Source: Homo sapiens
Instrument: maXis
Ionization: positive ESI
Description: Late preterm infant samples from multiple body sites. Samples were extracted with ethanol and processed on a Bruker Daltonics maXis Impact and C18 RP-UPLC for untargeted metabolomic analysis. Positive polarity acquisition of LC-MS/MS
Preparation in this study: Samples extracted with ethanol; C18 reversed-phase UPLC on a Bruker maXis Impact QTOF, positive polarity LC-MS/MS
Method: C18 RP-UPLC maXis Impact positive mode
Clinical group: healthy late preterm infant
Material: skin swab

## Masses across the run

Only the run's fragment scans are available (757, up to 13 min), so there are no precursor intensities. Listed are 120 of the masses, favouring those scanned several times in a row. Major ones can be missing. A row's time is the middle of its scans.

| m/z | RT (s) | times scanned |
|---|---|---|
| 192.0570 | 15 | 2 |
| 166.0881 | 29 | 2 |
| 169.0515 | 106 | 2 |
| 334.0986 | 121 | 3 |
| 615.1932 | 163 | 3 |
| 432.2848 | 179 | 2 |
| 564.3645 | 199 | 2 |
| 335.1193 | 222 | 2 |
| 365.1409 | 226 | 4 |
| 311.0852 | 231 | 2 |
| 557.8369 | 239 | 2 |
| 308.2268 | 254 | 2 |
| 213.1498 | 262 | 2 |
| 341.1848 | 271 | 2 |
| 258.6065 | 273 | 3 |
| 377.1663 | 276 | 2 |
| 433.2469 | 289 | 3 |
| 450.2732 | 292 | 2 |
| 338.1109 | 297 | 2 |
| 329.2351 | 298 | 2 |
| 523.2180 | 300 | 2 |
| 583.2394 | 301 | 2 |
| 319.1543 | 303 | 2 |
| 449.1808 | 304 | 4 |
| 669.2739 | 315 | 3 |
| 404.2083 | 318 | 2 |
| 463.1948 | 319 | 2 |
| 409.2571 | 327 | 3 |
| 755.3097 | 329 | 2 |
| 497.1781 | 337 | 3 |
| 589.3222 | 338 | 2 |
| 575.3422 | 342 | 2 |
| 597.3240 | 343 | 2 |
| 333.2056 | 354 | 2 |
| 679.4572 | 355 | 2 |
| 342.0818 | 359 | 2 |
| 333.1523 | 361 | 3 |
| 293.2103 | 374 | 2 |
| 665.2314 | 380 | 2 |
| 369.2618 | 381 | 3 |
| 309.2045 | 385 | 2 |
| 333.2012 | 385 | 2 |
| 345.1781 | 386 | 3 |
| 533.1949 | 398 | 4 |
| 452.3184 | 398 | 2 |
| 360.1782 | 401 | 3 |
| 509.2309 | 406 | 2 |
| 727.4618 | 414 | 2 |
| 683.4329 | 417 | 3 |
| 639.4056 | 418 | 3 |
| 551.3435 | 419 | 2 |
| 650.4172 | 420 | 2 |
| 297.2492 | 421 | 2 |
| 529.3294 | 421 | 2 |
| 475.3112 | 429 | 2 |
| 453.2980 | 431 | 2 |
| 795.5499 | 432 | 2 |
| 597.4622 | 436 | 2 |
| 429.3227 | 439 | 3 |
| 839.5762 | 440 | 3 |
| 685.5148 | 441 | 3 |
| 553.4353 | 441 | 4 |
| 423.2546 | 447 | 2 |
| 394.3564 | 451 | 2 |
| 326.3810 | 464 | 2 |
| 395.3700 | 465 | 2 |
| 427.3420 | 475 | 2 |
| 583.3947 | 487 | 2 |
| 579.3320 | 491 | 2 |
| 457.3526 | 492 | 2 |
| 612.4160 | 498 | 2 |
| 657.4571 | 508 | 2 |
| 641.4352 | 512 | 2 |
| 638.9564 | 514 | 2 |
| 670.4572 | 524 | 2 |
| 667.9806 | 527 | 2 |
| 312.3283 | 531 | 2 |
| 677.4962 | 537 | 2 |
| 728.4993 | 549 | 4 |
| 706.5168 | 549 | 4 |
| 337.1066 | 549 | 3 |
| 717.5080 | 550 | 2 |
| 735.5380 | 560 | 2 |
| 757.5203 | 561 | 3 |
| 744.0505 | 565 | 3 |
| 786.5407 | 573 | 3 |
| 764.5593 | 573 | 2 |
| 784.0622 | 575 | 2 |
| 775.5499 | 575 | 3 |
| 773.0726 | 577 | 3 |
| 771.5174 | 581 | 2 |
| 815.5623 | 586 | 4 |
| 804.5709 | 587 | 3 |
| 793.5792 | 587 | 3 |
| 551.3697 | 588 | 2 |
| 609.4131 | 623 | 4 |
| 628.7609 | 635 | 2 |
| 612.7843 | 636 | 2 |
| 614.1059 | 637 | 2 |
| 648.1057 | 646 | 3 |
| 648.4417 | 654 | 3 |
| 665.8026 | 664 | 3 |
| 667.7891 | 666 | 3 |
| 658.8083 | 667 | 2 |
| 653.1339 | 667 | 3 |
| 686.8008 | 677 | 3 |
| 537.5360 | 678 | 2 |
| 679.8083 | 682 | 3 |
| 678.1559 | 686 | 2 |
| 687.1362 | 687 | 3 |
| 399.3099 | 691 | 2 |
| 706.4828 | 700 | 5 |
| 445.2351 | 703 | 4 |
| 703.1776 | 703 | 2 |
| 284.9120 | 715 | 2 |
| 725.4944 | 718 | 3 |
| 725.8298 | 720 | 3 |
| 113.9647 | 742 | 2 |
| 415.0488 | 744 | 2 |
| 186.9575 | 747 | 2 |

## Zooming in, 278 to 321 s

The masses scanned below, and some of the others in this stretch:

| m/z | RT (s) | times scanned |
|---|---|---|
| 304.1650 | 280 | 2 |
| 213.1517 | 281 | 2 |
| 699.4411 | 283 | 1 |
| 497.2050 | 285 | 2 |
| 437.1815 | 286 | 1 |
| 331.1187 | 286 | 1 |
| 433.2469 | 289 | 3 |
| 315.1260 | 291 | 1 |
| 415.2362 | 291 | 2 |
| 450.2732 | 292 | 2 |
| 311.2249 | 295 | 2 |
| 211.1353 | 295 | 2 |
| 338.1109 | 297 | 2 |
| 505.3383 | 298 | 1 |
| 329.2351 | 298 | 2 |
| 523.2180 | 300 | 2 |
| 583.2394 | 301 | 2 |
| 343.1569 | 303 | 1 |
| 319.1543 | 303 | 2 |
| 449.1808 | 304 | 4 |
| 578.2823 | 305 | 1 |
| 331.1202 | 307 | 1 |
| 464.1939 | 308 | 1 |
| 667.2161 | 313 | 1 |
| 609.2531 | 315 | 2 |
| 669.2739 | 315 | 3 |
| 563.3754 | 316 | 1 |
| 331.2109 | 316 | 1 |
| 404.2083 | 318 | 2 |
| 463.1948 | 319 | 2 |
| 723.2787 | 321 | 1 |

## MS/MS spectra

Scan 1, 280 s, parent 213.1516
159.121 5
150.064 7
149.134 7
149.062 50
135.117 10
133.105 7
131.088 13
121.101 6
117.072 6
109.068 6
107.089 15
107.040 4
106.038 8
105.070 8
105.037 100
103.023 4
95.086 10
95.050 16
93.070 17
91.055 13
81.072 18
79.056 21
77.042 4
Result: Low-mass fragments fit 149.134 C11H17+, 79.056 C6H7+.

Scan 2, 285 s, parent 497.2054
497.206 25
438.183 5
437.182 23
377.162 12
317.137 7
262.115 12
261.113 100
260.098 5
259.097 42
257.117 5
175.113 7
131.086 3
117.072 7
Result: Best ion formula, uncertain: C22H34NaO11+. A better scan would help confirm this. (p = 0.70).
Peak assignments: 117.072 C9H9+; 175.113 C12H15O+; 317.137 C16H22NaO5+; 377.162 C20H25O7+; 497.206 precursor

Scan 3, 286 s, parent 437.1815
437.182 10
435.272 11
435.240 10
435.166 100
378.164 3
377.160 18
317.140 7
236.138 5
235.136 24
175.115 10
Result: Best ion formula, uncertain: C20H30NaO9+. A better scan would help confirm this.

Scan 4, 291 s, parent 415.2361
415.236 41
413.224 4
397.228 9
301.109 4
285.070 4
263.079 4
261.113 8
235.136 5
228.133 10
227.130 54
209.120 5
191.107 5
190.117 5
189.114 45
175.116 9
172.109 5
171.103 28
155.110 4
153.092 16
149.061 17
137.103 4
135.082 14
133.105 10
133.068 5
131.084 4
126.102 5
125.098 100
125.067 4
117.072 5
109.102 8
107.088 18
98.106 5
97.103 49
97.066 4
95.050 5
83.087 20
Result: Best ion formula, uncertain: C21H35O8+. (p = 0.67).
Peak assignments: 83.087 C6H11+; 95.050 C6H7O+; 97.103 C7H13+; 109.102 C8H13+; 117.072 C9H9+; 125.098 C8H13O+; 135.082 C9H11O+; 149.061 C9H9O2+; 153.092 C9H13O2+; 171.103 C9H15O3+; 189.114 C9H17O4+; 191.107 C12H15O2+; 209.120 C12H17O3+; 227.130 C12H19O4+; 235.136 C14H19O3+; 263.079 C10H15O8+; 397.228 C21H33O7+ (H2O lost); 415.236 precursor

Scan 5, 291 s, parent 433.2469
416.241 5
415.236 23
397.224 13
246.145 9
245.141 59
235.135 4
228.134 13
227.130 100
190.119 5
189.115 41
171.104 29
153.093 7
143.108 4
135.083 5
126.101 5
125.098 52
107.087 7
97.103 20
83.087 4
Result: Likely magnesium adduct ion: MgC18H39N3O5S+. (p = 0.54)

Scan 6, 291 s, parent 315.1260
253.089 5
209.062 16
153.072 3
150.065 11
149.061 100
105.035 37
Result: [M+H]+ of C18H18O5; probably Diethylene glycol dibenzoate, O=C(OCCOCCOC(=O)c1ccccc1)c1ccccc1 or a near isomer. (p = 0.88).
Peak assignments: 105.035 C7H5O+; 149.061 C9H9O2+; 209.062 C14H9O2+; 253.089 C16H13O3+ (C2H6O2 lost)
Chance of each structure for C18H18O5 [M+H]+: Diethylene glycol dibenzoate, O=C(OCCOCCOC(=O)c1ccccc1)c1ccccc1: 0.48; other: 0.52

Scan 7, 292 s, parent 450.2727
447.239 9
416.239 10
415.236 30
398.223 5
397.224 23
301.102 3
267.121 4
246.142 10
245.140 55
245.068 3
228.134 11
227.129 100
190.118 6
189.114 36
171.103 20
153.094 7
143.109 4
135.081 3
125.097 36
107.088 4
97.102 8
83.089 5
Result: Best ion formula, uncertain: C21H40NO9+.
Peak assignments: 97.102 C7H13+; 125.097 C8H13O+; 171.103 C9H15O3+; 189.114 C9H17O4+; 227.129 C12H19O4+; 245.140 C12H21O5+; 397.224 C21H33O7+ (2 H2O + NH3 lost); 415.236 C21H35O8+ (H2O + NH3 lost)

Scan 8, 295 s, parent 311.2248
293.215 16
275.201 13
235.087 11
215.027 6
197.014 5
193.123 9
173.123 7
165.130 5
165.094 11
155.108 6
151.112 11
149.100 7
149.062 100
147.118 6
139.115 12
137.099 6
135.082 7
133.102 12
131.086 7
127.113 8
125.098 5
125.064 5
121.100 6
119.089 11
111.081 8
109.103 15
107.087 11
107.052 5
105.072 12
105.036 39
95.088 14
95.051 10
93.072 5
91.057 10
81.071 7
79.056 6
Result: Ion formula C18H31O4+; adduct and structure open. Much of the strong signal is not assigned to this ion.

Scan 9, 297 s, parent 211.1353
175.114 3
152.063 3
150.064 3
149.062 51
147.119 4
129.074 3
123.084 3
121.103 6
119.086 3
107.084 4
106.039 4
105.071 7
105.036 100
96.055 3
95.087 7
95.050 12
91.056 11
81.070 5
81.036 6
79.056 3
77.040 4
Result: Ion C12H19O3+, likely [M+H]+ of C12H18O3; structure open. Much of the strong signal is not assigned to this ion.

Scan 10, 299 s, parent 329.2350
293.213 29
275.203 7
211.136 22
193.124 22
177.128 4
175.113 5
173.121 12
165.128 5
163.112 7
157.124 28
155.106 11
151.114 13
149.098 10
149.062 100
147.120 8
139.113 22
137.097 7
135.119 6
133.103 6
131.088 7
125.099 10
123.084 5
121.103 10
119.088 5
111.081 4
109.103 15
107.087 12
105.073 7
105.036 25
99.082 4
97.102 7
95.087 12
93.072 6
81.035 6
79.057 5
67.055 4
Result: A weak lead: FA 18:2;O3, C18H32O5, [M+H]+. (p = 0.57).
Peak assignments: 67.055 C5H7+; 81.035 C5H5O+; 93.072 C7H9+; 95.087 C7H11+; 97.102 C7H13+; 99.082 C6H11O+; 107.087 C8H11+; 109.103 C8H13+; 121.103 C9H13+; 131.088 C10H11+; 133.103 C10H13+; 137.097 C9H13O+; 139.113 C9H15O+; 149.062 C9H9O2+; 151.114 C10H15O+; 155.106 C9H15O2+; 157.124 C9H17O2+; 163.112 C11H15O+; 165.128 C11H17O+; 175.113 C12H15O+; 177.128 C12H17O+; 275.203 C18H27O2+ (3 H2O lost); 293.213 C18H29O3+ (2 H2O lost)

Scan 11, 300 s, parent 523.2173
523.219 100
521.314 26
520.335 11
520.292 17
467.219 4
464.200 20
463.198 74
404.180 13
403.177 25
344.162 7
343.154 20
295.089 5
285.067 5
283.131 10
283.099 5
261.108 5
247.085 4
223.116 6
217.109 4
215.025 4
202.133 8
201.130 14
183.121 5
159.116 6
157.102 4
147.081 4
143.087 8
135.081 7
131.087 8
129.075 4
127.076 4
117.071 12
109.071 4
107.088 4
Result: Ion C24H36NaO11+, likely [M+Na]+ of C24H36O11; structure open. A better scan would help confirm this. (p = 0.86).
Peak assignments: 117.071 C9H9+; 127.076 C7H11O2+; 131.087 C10H11+; 135.081 C9H11O+; 143.087 C11H11+; 147.081 C10H11O+; 157.102 C12H13+; 201.130 C14H17O+; 217.109 C10H17O5+; 223.116 C9H19O6+; 261.108 C13H18NaO4+; 283.099 C17H15O4+; 343.154 C18H24NaO5+; 523.219 precursor

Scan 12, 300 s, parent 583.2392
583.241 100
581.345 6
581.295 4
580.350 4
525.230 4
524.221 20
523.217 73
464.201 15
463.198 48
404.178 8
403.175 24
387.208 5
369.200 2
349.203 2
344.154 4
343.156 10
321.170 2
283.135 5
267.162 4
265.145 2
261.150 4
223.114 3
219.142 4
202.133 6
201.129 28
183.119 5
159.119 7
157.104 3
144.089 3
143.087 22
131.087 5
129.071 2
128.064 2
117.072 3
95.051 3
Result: Best ion formula, uncertain: C26H40NaO13+. A better scan would help confirm this. (p = 0.75).
Peak assignments: 117.072 C9H9+; 131.087 C10H11+; 143.087 C11H11+; 183.119 C14H15+; 201.129 C14H17O+; 223.114 C16H15O+; 267.162 C15H23O4+; 283.135 C18H19O3+; 343.156 C18H24NaO5+; 403.175 C20H28NaO7+; 523.217 C24H36NaO11+ (C2H4O2 lost); 583.241 precursor

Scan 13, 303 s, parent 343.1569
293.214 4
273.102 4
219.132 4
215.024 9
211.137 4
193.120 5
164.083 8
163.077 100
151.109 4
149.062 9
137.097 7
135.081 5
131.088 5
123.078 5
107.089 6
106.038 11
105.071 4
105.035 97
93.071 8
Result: [M+H]+ of C20H22O5; best candidate, uncertain: Di(propylene glycol) dibenzoate, CC(COCC(C)OC(=O)c1ccccc1)OC(=O)c1ccccc1. (p = 0.58). Likely class: Benzene and substituted derivatives.
Peak assignments: 93.071 C7H9+; 105.035 C7H5O+; 105.071 C8H9+; 135.081 C9H11O+; 137.097 C9H13O+; 163.077 C10H11O2+
Chance of each structure for C20H22O5 [M+H]+: Di(propylene glycol) dibenzoate, CC(COCC(C)OC(=O)c1ccccc1)OC(=O)c1ccccc1: 0.58; 2-(2-benzoyloxypropoxy)propyl benzoate, CC(COC(=O)c1ccccc1)OCC(C)OC(=O)c1ccccc1: 0.11; 3-(3-benzoyloxypropoxy)propyl benzoate, O=C(OCCCOCCCOC(=O)c1ccccc1)c1ccccc1: 0.10; 2-(1-benzoyloxypropan-2-yloxy)propyl benzoate, CC(COC(=O)c1ccccc1)OC(C)COC(=O)c1ccccc1: 0.09; other: 0.12

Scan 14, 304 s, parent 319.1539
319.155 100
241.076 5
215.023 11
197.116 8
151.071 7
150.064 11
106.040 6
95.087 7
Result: Ion C16H24NaO5+, likely [M+Na]+ of C16H24O5; structure open. (p = 0.88). Likely class: Benzene and substituted derivatives. A better scan would help confirm this.
Peak assignments: 95.087 C7H11+; 319.155 precursor
Chance of each structure for C16H24O5 [M+Na]+: 2-[2-(2-propoxyethoxy)ethoxy]ethyl benzoate, CCCOCCOCCOCCOC(=O)c1ccccc1 (in silico): 0.11; 2-[2-(2-propan-2-yloxyethoxy)ethoxy]ethyl benzoate, CC(C)OCCOCCOCCOC(=O)c1ccccc1: 0.10; other: 0.79

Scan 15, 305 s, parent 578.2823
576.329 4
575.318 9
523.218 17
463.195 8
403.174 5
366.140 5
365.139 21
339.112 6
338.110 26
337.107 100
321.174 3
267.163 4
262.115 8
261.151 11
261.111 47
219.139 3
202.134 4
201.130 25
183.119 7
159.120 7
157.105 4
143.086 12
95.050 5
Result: Ion formula C26H44NO13+; adduct and structure open. A better scan would help confirm this. Much of the strong signal is not assigned to this ion.

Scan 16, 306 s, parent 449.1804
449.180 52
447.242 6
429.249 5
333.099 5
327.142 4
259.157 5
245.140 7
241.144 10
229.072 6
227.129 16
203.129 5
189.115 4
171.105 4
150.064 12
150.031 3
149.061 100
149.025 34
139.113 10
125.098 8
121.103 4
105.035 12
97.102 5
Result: Best ion formula, uncertain: C21H30NaO9+. A better scan would help confirm this. (p = 0.88).
Peak assignments: 97.102 C7H13+; 105.035 C7H5O+; 121.103 C9H13+; 125.098 C8H13O+; 139.113 C9H15O+; 149.025 C8H5O3+; 149.061 C9H9O2+; 189.115 C9H17O4+; 203.129 C10H19O4+; 227.129 C12H19O4+; 229.072 C10H13O6+; 245.140 C12H21O5+; 259.157 C13H23O5+; 333.099 C15H18NaO7+; 449.180 precursor

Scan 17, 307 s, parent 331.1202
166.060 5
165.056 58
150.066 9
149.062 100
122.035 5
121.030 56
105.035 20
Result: Ion C18H19O6+, likely [M+H]+ of C18H18O6; structure open. (p = 0.91). Likely class: Benzene and substituted derivatives. A better scan would help confirm this.
Peak assignments: 105.035 C7H5O+; 121.030 C7H5O2+; 149.062 C9H9O2+; 165.056 C9H9O3+
Chance of each structure for C18H18O6 [M+H]+: O=C(OCCOCCOC(=O)c1ccc(O)cc1)c1ccccc1 (in silico): 0.15; O=C(OCCOCCOC(=O)c1ccccc1O)c1ccccc1 (in silico): 0.06; other: 0.79

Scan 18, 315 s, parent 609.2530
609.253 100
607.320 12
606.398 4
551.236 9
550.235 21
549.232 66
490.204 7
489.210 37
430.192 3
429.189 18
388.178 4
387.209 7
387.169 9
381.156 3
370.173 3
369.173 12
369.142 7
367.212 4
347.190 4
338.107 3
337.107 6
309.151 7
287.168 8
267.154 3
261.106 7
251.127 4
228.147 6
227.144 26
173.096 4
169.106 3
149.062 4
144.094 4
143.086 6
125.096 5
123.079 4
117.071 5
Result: Ion C28H42NaO13+, likely [M+Na]+ of C28H42O13; structure open. A better scan would help confirm this. (p = 0.86).
Peak assignments: 117.071 C9H9+; 125.096 C8H13O+; 143.086 C11H11+; 149.062 C9H9O2+; 227.144 C16H19O+; 287.168 C18H23O3+; 309.151 C20H21O3+; 347.190 C20H27O5+; 369.142 C14H25O11+; 369.173 C15H29O10+; 387.169 C18H27O9+; 429.189 C22H30NaO7+; 549.232 C26H38NaO11+ (C2H4O2 lost); 609.253 precursor

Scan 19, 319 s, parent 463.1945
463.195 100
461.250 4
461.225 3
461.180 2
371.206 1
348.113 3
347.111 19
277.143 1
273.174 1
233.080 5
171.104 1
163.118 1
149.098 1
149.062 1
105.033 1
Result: Ion C22H32NaO9+, likely [M+Na]+ of C22H32O9; structure open. (p = 0.85).
Peak assignments: 149.098 C10H13O+; 171.104 C9H15O3+; 347.111 C16H20NaO7+; 463.195 precursor

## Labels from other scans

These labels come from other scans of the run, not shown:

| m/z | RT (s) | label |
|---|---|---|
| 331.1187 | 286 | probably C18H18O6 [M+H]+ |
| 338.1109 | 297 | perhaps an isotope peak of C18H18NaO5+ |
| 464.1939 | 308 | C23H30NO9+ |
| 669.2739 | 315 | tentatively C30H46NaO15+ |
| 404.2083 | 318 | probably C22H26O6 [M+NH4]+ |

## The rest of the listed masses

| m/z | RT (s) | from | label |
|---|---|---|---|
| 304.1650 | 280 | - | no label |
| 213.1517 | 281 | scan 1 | no label |
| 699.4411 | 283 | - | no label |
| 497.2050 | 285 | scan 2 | tentatively C22H34NaO11+ |
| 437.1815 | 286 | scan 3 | tentatively C20H30NaO9+ |
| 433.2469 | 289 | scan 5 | probably a magnesium adduct ion |
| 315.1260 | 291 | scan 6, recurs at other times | likely Diethylene glycol dibenzoate or an isomer, C18H18O5 [M+H]+, usually a lab contaminant (perhaps background, or a peak's tail) |
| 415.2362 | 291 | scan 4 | tentatively C21H35O8+ |
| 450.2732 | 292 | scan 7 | tentatively C21H40NO9+ |
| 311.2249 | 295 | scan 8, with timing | probably [M+H-H2O]+ of the molecule that gives 329.2351 (tentatively FA 18:2;O3) |
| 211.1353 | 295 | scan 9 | probably C12H18O3 [M+H]+ (the spectrum may be mixed) |
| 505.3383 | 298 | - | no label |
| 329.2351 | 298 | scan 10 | tentatively FA 18:2;O3, C18H32O5 [M+H]+ |
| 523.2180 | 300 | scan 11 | probably C24H36O11 [M+Na]+ |
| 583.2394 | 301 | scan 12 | tentatively C26H40NaO13+ |
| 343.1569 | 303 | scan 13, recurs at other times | tentatively Di(propylene glycol) dibenzoate, C20H22O5 [M+H]+, usually a lab contaminant (perhaps background, or a peak's tail) |
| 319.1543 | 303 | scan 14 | probably C16H24O5 [M+Na]+ |
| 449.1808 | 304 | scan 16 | tentatively C21H30NaO9+ |
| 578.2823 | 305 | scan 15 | probably C26H44NO13+ (the spectrum may be mixed) |
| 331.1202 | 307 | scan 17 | probably C18H18O6 [M+H]+ |
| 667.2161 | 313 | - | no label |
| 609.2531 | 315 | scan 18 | probably C28H42O13 [M+Na]+ |
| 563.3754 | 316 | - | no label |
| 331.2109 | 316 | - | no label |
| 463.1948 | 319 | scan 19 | probably C22H32O9 [M+Na]+ |
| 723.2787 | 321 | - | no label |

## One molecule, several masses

- At 298 s, 2 masses probably come from one molecule, tentatively FA 18:2;O3 (C18H32O5): 329.2351 [M+H]+ and 311.2249 [M+H-H2O]+.